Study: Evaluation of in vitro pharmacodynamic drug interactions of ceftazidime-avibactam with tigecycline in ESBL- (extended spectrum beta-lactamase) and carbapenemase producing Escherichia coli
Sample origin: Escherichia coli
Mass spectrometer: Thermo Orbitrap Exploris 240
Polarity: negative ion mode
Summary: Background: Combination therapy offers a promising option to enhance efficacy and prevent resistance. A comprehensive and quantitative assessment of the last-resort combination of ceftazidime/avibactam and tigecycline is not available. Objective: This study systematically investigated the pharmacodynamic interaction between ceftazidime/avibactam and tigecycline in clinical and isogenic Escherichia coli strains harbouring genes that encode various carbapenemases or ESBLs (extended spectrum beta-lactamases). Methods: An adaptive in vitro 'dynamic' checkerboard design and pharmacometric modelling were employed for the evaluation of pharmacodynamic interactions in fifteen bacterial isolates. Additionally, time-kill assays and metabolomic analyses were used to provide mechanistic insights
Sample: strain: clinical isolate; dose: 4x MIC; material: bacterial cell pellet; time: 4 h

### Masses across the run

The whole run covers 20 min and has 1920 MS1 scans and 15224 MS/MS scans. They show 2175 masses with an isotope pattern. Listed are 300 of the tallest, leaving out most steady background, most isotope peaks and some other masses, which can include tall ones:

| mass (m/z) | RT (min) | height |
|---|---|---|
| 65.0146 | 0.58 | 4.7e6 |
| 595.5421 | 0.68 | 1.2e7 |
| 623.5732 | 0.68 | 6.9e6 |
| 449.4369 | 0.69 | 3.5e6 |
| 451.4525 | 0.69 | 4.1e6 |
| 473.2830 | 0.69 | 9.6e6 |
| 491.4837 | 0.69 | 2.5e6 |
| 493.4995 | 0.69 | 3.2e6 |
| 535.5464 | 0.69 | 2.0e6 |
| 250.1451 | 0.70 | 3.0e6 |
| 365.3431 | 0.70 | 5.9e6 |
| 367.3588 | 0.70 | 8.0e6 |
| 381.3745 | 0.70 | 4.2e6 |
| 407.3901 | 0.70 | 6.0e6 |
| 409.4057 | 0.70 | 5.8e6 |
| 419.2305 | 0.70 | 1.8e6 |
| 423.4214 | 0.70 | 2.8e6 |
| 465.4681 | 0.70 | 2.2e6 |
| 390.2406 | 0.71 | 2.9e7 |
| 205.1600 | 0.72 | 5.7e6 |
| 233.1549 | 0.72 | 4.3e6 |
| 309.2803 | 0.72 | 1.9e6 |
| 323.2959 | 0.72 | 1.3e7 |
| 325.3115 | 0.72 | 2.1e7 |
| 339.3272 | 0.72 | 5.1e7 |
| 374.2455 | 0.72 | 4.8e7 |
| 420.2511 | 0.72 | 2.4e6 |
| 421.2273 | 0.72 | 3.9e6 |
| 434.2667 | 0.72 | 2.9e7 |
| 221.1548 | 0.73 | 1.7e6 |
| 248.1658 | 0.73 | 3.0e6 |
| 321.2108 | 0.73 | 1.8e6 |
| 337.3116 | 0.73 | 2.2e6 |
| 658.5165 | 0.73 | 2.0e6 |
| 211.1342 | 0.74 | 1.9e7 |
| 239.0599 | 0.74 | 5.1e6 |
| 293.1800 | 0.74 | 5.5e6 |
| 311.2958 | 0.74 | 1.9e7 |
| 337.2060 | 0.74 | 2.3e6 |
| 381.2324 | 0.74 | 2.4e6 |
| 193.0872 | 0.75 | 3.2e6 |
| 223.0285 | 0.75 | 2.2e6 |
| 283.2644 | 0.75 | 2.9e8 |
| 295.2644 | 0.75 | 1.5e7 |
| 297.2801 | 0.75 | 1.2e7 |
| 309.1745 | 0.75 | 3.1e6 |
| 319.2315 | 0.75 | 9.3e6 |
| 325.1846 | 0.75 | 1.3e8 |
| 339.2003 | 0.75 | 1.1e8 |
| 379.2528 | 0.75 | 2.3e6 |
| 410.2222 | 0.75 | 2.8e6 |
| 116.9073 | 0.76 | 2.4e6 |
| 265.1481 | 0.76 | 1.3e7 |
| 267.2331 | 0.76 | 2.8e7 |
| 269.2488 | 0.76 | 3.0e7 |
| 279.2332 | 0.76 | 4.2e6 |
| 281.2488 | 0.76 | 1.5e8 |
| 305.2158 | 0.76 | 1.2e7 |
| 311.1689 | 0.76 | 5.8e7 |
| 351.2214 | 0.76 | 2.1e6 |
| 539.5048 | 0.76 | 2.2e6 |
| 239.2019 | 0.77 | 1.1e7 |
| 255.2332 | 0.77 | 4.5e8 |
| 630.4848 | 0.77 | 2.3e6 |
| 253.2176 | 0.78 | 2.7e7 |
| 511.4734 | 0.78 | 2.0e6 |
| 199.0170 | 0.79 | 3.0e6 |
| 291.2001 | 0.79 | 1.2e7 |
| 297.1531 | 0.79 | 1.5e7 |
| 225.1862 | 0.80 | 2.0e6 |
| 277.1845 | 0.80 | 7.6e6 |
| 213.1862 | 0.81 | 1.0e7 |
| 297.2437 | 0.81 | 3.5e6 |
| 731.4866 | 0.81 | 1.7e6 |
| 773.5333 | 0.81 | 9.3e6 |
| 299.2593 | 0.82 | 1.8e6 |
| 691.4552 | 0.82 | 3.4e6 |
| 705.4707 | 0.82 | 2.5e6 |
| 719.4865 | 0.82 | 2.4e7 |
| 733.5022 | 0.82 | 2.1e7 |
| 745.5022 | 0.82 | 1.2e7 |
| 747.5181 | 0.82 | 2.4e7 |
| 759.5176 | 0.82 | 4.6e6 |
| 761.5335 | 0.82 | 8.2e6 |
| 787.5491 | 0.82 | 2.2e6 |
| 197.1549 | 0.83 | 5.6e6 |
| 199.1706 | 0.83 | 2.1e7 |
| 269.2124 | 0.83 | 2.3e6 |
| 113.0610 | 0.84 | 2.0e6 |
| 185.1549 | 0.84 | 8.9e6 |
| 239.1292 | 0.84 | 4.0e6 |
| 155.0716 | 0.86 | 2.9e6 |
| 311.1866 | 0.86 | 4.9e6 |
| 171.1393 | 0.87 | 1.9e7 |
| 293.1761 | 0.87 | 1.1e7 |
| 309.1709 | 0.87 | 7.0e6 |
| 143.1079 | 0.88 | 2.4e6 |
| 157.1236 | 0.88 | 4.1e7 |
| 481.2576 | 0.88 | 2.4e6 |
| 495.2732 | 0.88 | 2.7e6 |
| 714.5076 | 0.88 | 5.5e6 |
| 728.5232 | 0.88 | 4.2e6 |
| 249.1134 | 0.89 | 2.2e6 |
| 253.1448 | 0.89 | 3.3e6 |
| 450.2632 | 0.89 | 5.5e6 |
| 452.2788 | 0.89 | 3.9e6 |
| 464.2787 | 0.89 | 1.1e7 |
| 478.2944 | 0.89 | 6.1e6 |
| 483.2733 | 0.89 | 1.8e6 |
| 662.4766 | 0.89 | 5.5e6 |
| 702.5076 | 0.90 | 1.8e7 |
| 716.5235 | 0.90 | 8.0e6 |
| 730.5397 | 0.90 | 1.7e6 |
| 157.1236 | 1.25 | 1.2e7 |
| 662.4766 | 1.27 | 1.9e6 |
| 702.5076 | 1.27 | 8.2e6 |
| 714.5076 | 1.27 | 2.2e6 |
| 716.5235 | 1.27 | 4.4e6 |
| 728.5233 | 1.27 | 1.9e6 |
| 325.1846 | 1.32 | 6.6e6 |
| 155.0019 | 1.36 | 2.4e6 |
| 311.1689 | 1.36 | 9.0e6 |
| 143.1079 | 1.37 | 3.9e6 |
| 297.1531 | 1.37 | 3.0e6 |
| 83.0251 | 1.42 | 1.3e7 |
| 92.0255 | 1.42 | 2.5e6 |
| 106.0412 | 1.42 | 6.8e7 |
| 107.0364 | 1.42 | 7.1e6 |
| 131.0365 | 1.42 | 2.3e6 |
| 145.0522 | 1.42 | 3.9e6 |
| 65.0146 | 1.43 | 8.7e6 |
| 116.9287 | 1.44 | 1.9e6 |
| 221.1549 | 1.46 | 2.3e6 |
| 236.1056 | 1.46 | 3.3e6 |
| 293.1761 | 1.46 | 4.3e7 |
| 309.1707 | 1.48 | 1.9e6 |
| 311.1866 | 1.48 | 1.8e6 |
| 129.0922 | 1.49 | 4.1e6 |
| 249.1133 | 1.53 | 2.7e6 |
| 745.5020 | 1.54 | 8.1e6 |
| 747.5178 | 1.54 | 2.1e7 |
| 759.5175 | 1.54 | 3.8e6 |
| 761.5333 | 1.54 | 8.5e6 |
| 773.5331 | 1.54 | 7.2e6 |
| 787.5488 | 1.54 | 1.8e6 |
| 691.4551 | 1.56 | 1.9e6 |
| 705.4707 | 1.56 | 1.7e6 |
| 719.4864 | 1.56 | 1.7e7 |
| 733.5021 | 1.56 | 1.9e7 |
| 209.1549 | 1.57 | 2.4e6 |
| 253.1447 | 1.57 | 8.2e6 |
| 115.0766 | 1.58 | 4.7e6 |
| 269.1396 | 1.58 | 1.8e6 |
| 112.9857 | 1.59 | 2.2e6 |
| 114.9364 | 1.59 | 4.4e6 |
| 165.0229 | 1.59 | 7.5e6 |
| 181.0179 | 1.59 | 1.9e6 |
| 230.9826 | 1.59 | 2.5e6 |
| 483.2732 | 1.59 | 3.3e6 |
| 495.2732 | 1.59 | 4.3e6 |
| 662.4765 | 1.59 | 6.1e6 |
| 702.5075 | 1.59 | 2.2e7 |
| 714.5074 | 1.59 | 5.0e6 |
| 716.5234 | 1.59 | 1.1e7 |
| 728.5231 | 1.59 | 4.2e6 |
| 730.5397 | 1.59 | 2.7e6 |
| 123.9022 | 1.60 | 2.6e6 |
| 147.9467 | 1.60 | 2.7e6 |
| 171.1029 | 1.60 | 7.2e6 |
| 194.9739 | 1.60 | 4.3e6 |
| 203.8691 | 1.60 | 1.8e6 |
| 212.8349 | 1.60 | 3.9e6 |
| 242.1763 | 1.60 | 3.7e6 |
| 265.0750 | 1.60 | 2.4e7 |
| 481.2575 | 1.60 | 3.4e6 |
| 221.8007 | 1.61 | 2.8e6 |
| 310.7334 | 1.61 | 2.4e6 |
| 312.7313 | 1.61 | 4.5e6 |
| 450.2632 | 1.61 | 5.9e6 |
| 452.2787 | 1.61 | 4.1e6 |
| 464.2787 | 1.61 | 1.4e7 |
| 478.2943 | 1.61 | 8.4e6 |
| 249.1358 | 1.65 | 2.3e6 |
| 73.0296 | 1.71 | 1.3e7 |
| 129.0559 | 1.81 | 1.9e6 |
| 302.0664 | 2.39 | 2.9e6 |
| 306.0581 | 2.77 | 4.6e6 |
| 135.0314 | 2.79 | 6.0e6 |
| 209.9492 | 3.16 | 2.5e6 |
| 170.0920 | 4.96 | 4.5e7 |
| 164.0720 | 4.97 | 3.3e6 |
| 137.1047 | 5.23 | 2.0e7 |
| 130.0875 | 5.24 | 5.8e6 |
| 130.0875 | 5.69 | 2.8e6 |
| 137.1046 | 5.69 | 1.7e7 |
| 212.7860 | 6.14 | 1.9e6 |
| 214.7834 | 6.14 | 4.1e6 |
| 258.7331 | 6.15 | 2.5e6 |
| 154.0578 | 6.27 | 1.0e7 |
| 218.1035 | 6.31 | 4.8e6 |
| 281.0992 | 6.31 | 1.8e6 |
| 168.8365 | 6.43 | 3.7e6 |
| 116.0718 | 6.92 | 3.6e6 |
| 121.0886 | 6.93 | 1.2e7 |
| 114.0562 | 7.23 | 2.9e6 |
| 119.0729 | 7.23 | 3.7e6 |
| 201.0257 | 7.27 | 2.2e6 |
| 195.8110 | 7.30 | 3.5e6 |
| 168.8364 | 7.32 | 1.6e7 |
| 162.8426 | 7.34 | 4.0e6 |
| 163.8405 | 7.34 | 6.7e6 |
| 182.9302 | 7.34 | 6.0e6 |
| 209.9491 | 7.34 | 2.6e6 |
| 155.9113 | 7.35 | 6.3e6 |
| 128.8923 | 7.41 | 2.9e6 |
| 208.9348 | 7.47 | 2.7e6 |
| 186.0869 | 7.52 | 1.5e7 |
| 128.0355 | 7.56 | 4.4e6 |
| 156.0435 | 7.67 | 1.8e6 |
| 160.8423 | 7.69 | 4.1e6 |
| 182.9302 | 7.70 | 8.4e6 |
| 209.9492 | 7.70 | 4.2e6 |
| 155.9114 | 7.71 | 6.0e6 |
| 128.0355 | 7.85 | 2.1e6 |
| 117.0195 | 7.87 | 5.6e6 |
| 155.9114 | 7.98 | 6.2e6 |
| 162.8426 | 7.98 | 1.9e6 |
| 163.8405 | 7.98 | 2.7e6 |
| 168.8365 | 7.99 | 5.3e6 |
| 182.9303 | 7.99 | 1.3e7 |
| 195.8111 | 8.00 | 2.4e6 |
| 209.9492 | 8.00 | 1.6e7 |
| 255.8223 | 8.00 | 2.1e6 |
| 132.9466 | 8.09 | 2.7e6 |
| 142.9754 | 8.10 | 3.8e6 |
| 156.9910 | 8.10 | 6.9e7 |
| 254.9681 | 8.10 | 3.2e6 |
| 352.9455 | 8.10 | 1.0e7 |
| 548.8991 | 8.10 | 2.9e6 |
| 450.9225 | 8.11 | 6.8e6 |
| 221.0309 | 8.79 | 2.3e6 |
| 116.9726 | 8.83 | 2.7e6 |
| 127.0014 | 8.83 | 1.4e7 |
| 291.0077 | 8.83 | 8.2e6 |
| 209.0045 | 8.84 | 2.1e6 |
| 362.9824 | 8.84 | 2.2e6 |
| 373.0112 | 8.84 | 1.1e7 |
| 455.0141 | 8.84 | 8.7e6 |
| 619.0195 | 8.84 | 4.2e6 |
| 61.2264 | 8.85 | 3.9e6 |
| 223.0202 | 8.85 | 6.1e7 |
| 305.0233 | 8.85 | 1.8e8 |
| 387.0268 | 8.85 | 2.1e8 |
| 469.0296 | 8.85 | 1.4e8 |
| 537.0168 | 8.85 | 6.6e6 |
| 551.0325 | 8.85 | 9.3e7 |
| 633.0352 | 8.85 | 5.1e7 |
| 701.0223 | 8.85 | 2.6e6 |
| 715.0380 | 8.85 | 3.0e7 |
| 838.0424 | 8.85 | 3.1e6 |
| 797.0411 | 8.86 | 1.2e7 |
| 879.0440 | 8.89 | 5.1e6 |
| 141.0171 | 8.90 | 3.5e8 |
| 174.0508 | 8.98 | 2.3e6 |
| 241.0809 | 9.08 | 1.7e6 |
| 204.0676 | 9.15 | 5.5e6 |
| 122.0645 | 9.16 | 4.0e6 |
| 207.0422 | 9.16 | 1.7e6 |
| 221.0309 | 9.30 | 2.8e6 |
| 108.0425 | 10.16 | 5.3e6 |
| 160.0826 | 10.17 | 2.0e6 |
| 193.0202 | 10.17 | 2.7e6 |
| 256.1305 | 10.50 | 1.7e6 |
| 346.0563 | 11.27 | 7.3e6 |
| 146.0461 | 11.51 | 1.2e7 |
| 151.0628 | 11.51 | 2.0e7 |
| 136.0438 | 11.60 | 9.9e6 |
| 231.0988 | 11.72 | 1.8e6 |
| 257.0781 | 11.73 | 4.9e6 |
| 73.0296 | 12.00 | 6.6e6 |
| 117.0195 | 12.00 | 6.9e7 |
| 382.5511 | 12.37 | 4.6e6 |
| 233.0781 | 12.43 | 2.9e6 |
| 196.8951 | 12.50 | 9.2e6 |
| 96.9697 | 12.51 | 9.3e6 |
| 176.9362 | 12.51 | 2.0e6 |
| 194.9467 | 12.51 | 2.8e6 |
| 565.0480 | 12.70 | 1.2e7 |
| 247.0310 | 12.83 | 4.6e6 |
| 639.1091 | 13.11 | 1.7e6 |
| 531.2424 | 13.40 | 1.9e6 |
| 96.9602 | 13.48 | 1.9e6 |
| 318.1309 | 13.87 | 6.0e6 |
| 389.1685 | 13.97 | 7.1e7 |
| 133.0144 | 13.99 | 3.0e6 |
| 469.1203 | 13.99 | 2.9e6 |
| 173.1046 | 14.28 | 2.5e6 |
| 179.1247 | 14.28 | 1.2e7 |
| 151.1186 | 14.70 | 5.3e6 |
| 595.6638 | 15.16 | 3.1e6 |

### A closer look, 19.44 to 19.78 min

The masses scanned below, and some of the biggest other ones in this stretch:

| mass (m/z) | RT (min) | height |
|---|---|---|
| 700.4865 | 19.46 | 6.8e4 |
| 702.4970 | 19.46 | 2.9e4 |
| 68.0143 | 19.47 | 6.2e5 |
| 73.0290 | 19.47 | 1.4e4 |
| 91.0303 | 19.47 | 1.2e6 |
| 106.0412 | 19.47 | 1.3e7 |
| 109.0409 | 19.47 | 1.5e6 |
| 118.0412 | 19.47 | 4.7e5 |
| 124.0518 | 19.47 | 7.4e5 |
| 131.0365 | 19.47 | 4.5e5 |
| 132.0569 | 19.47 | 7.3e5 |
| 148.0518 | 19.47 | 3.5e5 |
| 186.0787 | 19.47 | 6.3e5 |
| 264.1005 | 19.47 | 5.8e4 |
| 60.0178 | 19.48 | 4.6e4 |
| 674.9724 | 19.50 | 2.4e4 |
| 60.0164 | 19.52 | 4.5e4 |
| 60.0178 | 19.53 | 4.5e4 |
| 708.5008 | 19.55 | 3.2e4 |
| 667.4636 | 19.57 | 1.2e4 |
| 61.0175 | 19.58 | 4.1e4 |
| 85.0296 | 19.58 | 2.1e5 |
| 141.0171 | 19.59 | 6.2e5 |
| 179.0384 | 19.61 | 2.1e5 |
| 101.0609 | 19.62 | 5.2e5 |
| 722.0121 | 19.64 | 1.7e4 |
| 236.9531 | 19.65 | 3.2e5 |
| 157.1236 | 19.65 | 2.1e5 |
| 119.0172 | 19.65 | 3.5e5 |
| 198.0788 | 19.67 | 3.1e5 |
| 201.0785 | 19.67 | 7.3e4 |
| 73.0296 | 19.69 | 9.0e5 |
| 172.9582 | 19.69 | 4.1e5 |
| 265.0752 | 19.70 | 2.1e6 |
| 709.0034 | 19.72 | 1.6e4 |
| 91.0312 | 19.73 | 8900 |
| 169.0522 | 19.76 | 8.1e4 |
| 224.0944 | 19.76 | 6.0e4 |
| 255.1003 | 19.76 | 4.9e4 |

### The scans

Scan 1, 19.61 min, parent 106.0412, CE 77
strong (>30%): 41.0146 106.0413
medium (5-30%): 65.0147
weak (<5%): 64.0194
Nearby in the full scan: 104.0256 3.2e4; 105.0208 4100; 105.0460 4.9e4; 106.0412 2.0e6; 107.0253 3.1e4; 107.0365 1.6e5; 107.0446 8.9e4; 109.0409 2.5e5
Ion C5H4N3-, likely [M-H]- of C5H5N3; structure open.
Assigned peaks: m/z 106.0413 precursor; m/z 65.0147 C3HN2- (C2H3N lost); m/z 64.0194 C4H2N- (CH2N2 lost)
Chance of each structure for C5H5N3 [M-H]-: 5-ethynyl-1H-imidazol-2-amine, C#Cc1cnc(N)[nH]1 0.10; CC(CC#N)=NC#N (in silico) 0.04; none of these 0.86

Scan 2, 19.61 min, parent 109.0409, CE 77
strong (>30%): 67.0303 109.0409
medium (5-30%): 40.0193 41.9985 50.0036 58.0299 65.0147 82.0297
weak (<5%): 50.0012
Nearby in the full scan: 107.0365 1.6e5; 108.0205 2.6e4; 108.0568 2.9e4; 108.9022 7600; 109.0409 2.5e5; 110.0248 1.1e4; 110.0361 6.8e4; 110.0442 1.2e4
Ion C5H5N2O-, likely [M-H]- of C5H6N2O; structure open.
Assigned peaks: m/z 109.0409 precursor; m/z 82.0297 C4H4NO- (HCN lost); m/z 67.0303 C3H3N2- (C2H2O lost); m/z 65.0147 C3HN2- (C2H4O lost); m/z 50.0036 C3N- (C2H5NO lost); m/z 41.9985 CNO- (C4H5N lost); m/z 40.0193 C2H2N- (C3H3NO lost)
Chance of each structure for C5H6N2O [M-H]-: N-[(Z)-2-cyanoethenyl]acetamide, CC(=O)NC=CC#N 0.15; N-(1-cyanoethenyl)acetamide, C=C(C#N)NC(C)=O 0.08; none of these 0.77

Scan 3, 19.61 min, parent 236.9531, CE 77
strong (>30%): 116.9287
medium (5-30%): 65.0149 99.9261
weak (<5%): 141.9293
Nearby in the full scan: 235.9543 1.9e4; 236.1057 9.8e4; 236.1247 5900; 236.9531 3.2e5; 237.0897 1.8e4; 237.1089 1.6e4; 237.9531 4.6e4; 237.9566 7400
Reads as inorganic or metal-containing ion. This scan alone may not settle the call.

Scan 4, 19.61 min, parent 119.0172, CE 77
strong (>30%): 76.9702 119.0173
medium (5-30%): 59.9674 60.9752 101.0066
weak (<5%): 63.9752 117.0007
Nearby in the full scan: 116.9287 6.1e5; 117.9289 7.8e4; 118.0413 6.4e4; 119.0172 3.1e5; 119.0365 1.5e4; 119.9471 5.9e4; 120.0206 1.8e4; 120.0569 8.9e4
Best ion formula, uncertain: C4H7O2S-.
Assigned peaks: m/z 119.0173 precursor; m/z 101.0066 C4H5OS- (H2O lost); m/z 76.9702 CHO2S- (C3H6 lost); m/z 60.9752 CHOS- (C3H6O lost)

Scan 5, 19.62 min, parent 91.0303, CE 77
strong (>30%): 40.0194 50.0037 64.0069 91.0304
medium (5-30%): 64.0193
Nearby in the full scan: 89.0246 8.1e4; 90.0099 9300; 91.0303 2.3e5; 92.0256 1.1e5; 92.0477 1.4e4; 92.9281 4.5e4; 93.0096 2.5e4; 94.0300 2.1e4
The ion is C5H3N2-.
Assigned peaks: m/z 91.0304 precursor; m/z 64.0193 C4H2N- (HCN lost); m/z 64.0069 C3N2-•; m/z 50.0037 C3N- (C2H3N lost)

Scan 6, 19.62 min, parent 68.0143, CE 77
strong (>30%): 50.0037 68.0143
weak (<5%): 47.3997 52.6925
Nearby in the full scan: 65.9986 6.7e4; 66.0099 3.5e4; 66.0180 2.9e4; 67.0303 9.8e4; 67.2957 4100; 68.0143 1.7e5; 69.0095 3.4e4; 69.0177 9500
Ion C3H2NO-, likely [M-H]- of C3H3NO; structure open. This scan alone may not settle the call.
Assigned peaks: m/z 68.0143 precursor; m/z 50.0037 C3N- (H2O lost)

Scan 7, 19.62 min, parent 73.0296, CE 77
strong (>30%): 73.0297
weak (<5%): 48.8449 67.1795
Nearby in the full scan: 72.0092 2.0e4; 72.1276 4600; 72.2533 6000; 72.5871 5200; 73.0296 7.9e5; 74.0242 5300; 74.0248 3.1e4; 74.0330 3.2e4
The ion is C3H5O2-. This scan alone may not settle the call.

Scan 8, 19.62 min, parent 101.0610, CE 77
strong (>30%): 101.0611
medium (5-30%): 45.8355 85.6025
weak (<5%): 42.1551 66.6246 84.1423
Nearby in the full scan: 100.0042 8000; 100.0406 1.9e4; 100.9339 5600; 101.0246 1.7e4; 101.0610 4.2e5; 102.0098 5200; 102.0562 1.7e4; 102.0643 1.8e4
The ion is C5H9O2-. This scan alone may not settle the call.

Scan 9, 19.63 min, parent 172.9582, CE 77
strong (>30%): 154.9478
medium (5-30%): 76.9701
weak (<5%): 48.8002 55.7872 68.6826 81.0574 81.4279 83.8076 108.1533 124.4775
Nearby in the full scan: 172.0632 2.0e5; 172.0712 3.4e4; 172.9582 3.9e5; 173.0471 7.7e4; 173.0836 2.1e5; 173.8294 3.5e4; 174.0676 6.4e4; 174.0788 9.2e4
Best ion formula, uncertain: C2H5O5S2-. This scan alone may not settle the call.
Assigned peaks: m/z 154.9478 C2H3O4S2- (H2O lost); m/z 76.9701 CHO2S- (CH4O3S lost)

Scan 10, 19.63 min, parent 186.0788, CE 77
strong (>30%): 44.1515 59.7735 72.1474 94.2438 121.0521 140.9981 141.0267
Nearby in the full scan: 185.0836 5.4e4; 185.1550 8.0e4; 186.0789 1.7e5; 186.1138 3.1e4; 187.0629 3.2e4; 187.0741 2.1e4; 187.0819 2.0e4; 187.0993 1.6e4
Best ion formula, uncertain: C9H8N5-. Much of the strong signal is not assigned to this ion.

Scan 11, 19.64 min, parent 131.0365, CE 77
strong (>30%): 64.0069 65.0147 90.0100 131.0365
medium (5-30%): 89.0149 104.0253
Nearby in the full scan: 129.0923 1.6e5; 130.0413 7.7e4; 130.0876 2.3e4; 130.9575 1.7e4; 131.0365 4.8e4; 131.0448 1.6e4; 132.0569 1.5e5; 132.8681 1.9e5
The ion is C6H3N4-. Likely class: Organonitrogen compounds.
Assigned peaks: m/z 131.0365 precursor; m/z 90.0100 C4N3- (C2H3N lost); m/z 65.0147 C3HN2- (C3H2N2 lost); m/z 64.0069 C3N2-•

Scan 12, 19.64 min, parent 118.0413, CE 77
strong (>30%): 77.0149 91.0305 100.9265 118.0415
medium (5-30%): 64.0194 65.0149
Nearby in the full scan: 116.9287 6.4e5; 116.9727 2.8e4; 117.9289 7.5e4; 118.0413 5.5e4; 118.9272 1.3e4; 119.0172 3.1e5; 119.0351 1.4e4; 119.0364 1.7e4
Ion C6H4N3-, likely [M-H]- of C6H5N3; structure open.
Assigned peaks: m/z 118.0415 precursor; m/z 91.0305 C5H3N2- (HCN lost); m/z 77.0149 C4HN2- (C2H3N lost); m/z 65.0149 C3HN2- (C3H3N lost); m/z 64.0194 C4H2N- (C2H2N2 lost)
Chance of each structure for C6H5N3 [M-H]-: 5H-pyrrolo[2,3-b]pyrazine, c1cnc2[nH]ccc2n1 0.07; propane-1,1,3-tricarbonitrile, N#CCCC(C#N)C#N 0.05; Pyrazolopyrimidine, c1cnc2ccnn2c1 0.03; none of these 0.85

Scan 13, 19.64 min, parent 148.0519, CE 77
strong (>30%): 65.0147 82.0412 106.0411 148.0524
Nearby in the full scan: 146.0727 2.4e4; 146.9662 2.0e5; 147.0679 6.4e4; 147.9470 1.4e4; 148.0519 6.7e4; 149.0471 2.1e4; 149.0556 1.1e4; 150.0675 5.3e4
Ion C7H6N3O-, likely [M-H]- of C7H7N3O; structure open.
Assigned peaks: m/z 148.0524 precursor; m/z 106.0411 C5H4N3- (C2H2O lost); m/z 82.0412 C3H4N3- (C4H2O lost); m/z 65.0147 C3HN2- (C4H5NO lost)

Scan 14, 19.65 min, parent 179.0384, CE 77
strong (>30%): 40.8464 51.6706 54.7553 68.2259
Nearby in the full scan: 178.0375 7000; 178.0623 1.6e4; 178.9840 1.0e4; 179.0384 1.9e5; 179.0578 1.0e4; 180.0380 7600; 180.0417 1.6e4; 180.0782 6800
The ion is C6H11O4S-. This scan alone may not settle the call. Much of the strong signal is not assigned to this ion.

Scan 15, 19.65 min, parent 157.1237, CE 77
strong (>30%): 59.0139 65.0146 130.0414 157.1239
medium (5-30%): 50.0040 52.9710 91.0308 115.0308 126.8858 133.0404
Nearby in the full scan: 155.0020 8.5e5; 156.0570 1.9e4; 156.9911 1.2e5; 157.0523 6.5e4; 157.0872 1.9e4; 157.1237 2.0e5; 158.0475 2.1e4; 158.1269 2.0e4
Ion C9H17O2-, likely [M-H]- of C9H18O2; structure open. Much of the strong signal is not assigned to this ion. The spectrum may be mixed.

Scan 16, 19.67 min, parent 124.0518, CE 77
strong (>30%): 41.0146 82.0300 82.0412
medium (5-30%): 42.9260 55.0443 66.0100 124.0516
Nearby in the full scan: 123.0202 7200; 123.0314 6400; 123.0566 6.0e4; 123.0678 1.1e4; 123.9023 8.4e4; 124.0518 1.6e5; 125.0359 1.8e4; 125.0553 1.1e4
The ion is C5H6N3O-.
Assigned peaks: m/z 124.0516 precursor; m/z 82.0412 C3H4N3- (C2H2O lost); m/z 82.0300 C4H4NO- (CH2N2 lost)

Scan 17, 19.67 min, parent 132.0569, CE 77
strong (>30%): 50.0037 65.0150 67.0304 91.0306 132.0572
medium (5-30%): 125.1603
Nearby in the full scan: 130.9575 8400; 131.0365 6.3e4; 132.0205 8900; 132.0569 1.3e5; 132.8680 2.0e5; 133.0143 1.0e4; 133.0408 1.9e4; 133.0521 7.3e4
The ion is C7H6N3-.
Assigned peaks: m/z 132.0572 precursor; m/z 91.0306 C5H3N2- (C2H3N lost); m/z 67.0304 C3H3N2- (C4H3N lost); m/z 65.0150 C3HN2- (C4H5N lost); m/z 50.0037 C3N- (C4H6N2 lost)

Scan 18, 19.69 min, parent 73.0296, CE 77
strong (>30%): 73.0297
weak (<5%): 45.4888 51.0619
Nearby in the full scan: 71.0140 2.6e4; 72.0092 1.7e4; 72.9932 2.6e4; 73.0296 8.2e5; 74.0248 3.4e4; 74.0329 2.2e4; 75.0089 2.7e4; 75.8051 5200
The ion is C3H5O2-. This scan alone may not settle the call.

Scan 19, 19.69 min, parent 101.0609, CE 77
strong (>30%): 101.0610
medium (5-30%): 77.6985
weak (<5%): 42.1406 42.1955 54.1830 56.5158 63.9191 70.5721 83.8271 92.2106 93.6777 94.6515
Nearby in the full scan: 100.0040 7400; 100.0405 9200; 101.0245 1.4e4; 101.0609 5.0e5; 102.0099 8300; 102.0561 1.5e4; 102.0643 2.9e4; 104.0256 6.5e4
Best ion formula, uncertain: C5H9O2-. This scan alone may not settle the call.

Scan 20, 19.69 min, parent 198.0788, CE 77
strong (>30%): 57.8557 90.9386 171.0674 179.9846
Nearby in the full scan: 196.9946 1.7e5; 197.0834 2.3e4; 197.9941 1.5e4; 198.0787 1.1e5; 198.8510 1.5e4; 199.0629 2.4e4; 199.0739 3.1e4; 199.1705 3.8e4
The ion is C10H8N5-. This scan alone may not settle the call. Much of the strong signal is not assigned to this ion.

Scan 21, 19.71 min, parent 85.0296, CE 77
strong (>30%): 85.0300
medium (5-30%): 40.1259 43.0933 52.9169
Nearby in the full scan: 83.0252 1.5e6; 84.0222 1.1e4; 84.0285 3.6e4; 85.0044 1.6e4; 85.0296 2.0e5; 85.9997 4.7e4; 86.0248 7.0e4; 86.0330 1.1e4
The ion is C4H5O2-. This scan alone may not settle the call.

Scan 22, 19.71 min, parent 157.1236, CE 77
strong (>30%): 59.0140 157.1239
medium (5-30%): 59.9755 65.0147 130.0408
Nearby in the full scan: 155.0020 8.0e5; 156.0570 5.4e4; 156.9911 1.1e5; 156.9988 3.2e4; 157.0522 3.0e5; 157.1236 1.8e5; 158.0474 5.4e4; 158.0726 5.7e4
Ion C9H17O2-, likely [M-H]- of C9H18O2; structure open.
Assigned peaks: m/z 157.1239 precursor; m/z 59.0140 C2H3O2- (C7H14 lost)

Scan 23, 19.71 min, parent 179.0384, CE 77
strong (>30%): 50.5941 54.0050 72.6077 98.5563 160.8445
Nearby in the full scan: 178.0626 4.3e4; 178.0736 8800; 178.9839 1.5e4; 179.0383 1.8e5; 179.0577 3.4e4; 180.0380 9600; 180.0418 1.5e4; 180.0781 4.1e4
The ion is C6H11O4S-. This scan alone may not settle the call. Much of the strong signal is not assigned to this ion.

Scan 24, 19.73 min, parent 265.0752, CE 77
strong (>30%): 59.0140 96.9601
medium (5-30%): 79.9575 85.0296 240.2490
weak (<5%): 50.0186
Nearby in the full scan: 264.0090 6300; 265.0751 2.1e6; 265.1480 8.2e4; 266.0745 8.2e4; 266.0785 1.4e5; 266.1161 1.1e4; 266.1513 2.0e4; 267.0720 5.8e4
The ion is C10H17O6S-. This scan alone may not settle the call.
Assigned peaks: m/z 96.9601 HO4S-; m/z 85.0296 C4H5O2-; m/z 59.0140 C2H3O2-

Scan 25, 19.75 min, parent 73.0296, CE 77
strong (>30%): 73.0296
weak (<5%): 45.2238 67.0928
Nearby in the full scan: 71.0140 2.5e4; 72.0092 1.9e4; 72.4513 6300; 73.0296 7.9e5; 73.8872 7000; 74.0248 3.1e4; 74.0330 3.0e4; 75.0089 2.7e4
The ion is C3H5O2-. This scan alone may not settle the call.

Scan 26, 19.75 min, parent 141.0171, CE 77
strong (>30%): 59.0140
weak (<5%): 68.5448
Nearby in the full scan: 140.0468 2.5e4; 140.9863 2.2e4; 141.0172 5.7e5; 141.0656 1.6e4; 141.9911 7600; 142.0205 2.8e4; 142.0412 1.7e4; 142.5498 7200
The ion is C4H6NaO4-. This ion alone may not settle the call.
Assigned peaks: m/z 59.0140 C2H3O2- (C2H3NaO2 lost)

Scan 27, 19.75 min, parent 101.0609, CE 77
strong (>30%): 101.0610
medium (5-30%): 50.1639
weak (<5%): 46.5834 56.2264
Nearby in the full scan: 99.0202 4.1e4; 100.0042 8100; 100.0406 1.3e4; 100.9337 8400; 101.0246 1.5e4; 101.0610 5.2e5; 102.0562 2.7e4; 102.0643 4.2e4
Best ion formula, uncertain: C5H9O2-. This scan alone may not settle the call.

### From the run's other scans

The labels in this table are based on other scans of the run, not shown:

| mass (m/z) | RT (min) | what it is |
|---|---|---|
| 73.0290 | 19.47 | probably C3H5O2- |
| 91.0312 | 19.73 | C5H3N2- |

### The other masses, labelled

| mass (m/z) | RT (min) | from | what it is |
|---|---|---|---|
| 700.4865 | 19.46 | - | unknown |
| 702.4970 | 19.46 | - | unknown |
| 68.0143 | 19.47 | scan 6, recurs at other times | probably C3H3NO [M-H]- (perhaps background, or a peak's tail) |
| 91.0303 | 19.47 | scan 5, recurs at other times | C5H3N2- (perhaps background, or a peak's tail) |
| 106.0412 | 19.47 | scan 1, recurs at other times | probably C5H5N3 [M-H]- (perhaps background, or a peak's tail) |
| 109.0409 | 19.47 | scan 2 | probably C5H6N2O [M-H]- |
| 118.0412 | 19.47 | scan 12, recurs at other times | probably C6H5N3 [M-H]- (perhaps background, or a peak's tail) |
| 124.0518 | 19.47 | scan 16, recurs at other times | C5H6N3O- (perhaps background, or a peak's tail) |
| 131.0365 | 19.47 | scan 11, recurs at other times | C6H3N4- (perhaps background, or a peak's tail) |
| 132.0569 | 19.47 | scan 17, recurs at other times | C7H6N3- (perhaps background, or a peak's tail) |
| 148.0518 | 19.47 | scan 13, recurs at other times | probably C7H7N3O [M-H]- (perhaps background, or a peak's tail) |
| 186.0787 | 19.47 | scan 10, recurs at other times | tentatively C9H8N5- (the spectrum may be mixed) (perhaps background, or a peak's tail) |
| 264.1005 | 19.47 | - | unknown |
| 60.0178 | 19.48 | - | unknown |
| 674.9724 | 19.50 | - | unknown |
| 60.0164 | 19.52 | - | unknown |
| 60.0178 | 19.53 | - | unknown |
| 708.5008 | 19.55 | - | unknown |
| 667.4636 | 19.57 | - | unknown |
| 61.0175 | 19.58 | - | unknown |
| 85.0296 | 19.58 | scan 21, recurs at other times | probably C4H5O2- (perhaps background, or a peak's tail) |
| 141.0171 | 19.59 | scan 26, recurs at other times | probably C4H6NaO4- (perhaps background, or a peak's tail) |
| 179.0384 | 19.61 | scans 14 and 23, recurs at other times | probably C6H11O4S- (the spectrum may be mixed) (perhaps background, or a peak's tail) |
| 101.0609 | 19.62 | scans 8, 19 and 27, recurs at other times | probably C5H9O2- (perhaps background, or a peak's tail) |
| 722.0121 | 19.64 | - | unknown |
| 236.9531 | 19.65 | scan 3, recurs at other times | probably an inorganic or metal-containing ion (perhaps background, or a peak's tail) |
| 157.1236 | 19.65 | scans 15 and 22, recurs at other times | probably C9H18O2 [M-H]- (the spectrum may be mixed) (perhaps background, or a peak's tail) |
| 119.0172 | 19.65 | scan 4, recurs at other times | tentatively C4H7O2S- (perhaps background, or a peak's tail) |
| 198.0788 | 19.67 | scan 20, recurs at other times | probably C10H8N5- (the spectrum may be mixed) (perhaps background, or a peak's tail) |
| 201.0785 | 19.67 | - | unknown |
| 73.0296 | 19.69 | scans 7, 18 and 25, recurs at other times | probably C3H5O2- (perhaps background, or a peak's tail) |
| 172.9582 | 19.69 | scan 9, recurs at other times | tentatively C2H5O5S2- (perhaps background, or a peak's tail) |
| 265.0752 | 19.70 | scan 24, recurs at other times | probably C10H17O6S- (perhaps background, or a peak's tail) |
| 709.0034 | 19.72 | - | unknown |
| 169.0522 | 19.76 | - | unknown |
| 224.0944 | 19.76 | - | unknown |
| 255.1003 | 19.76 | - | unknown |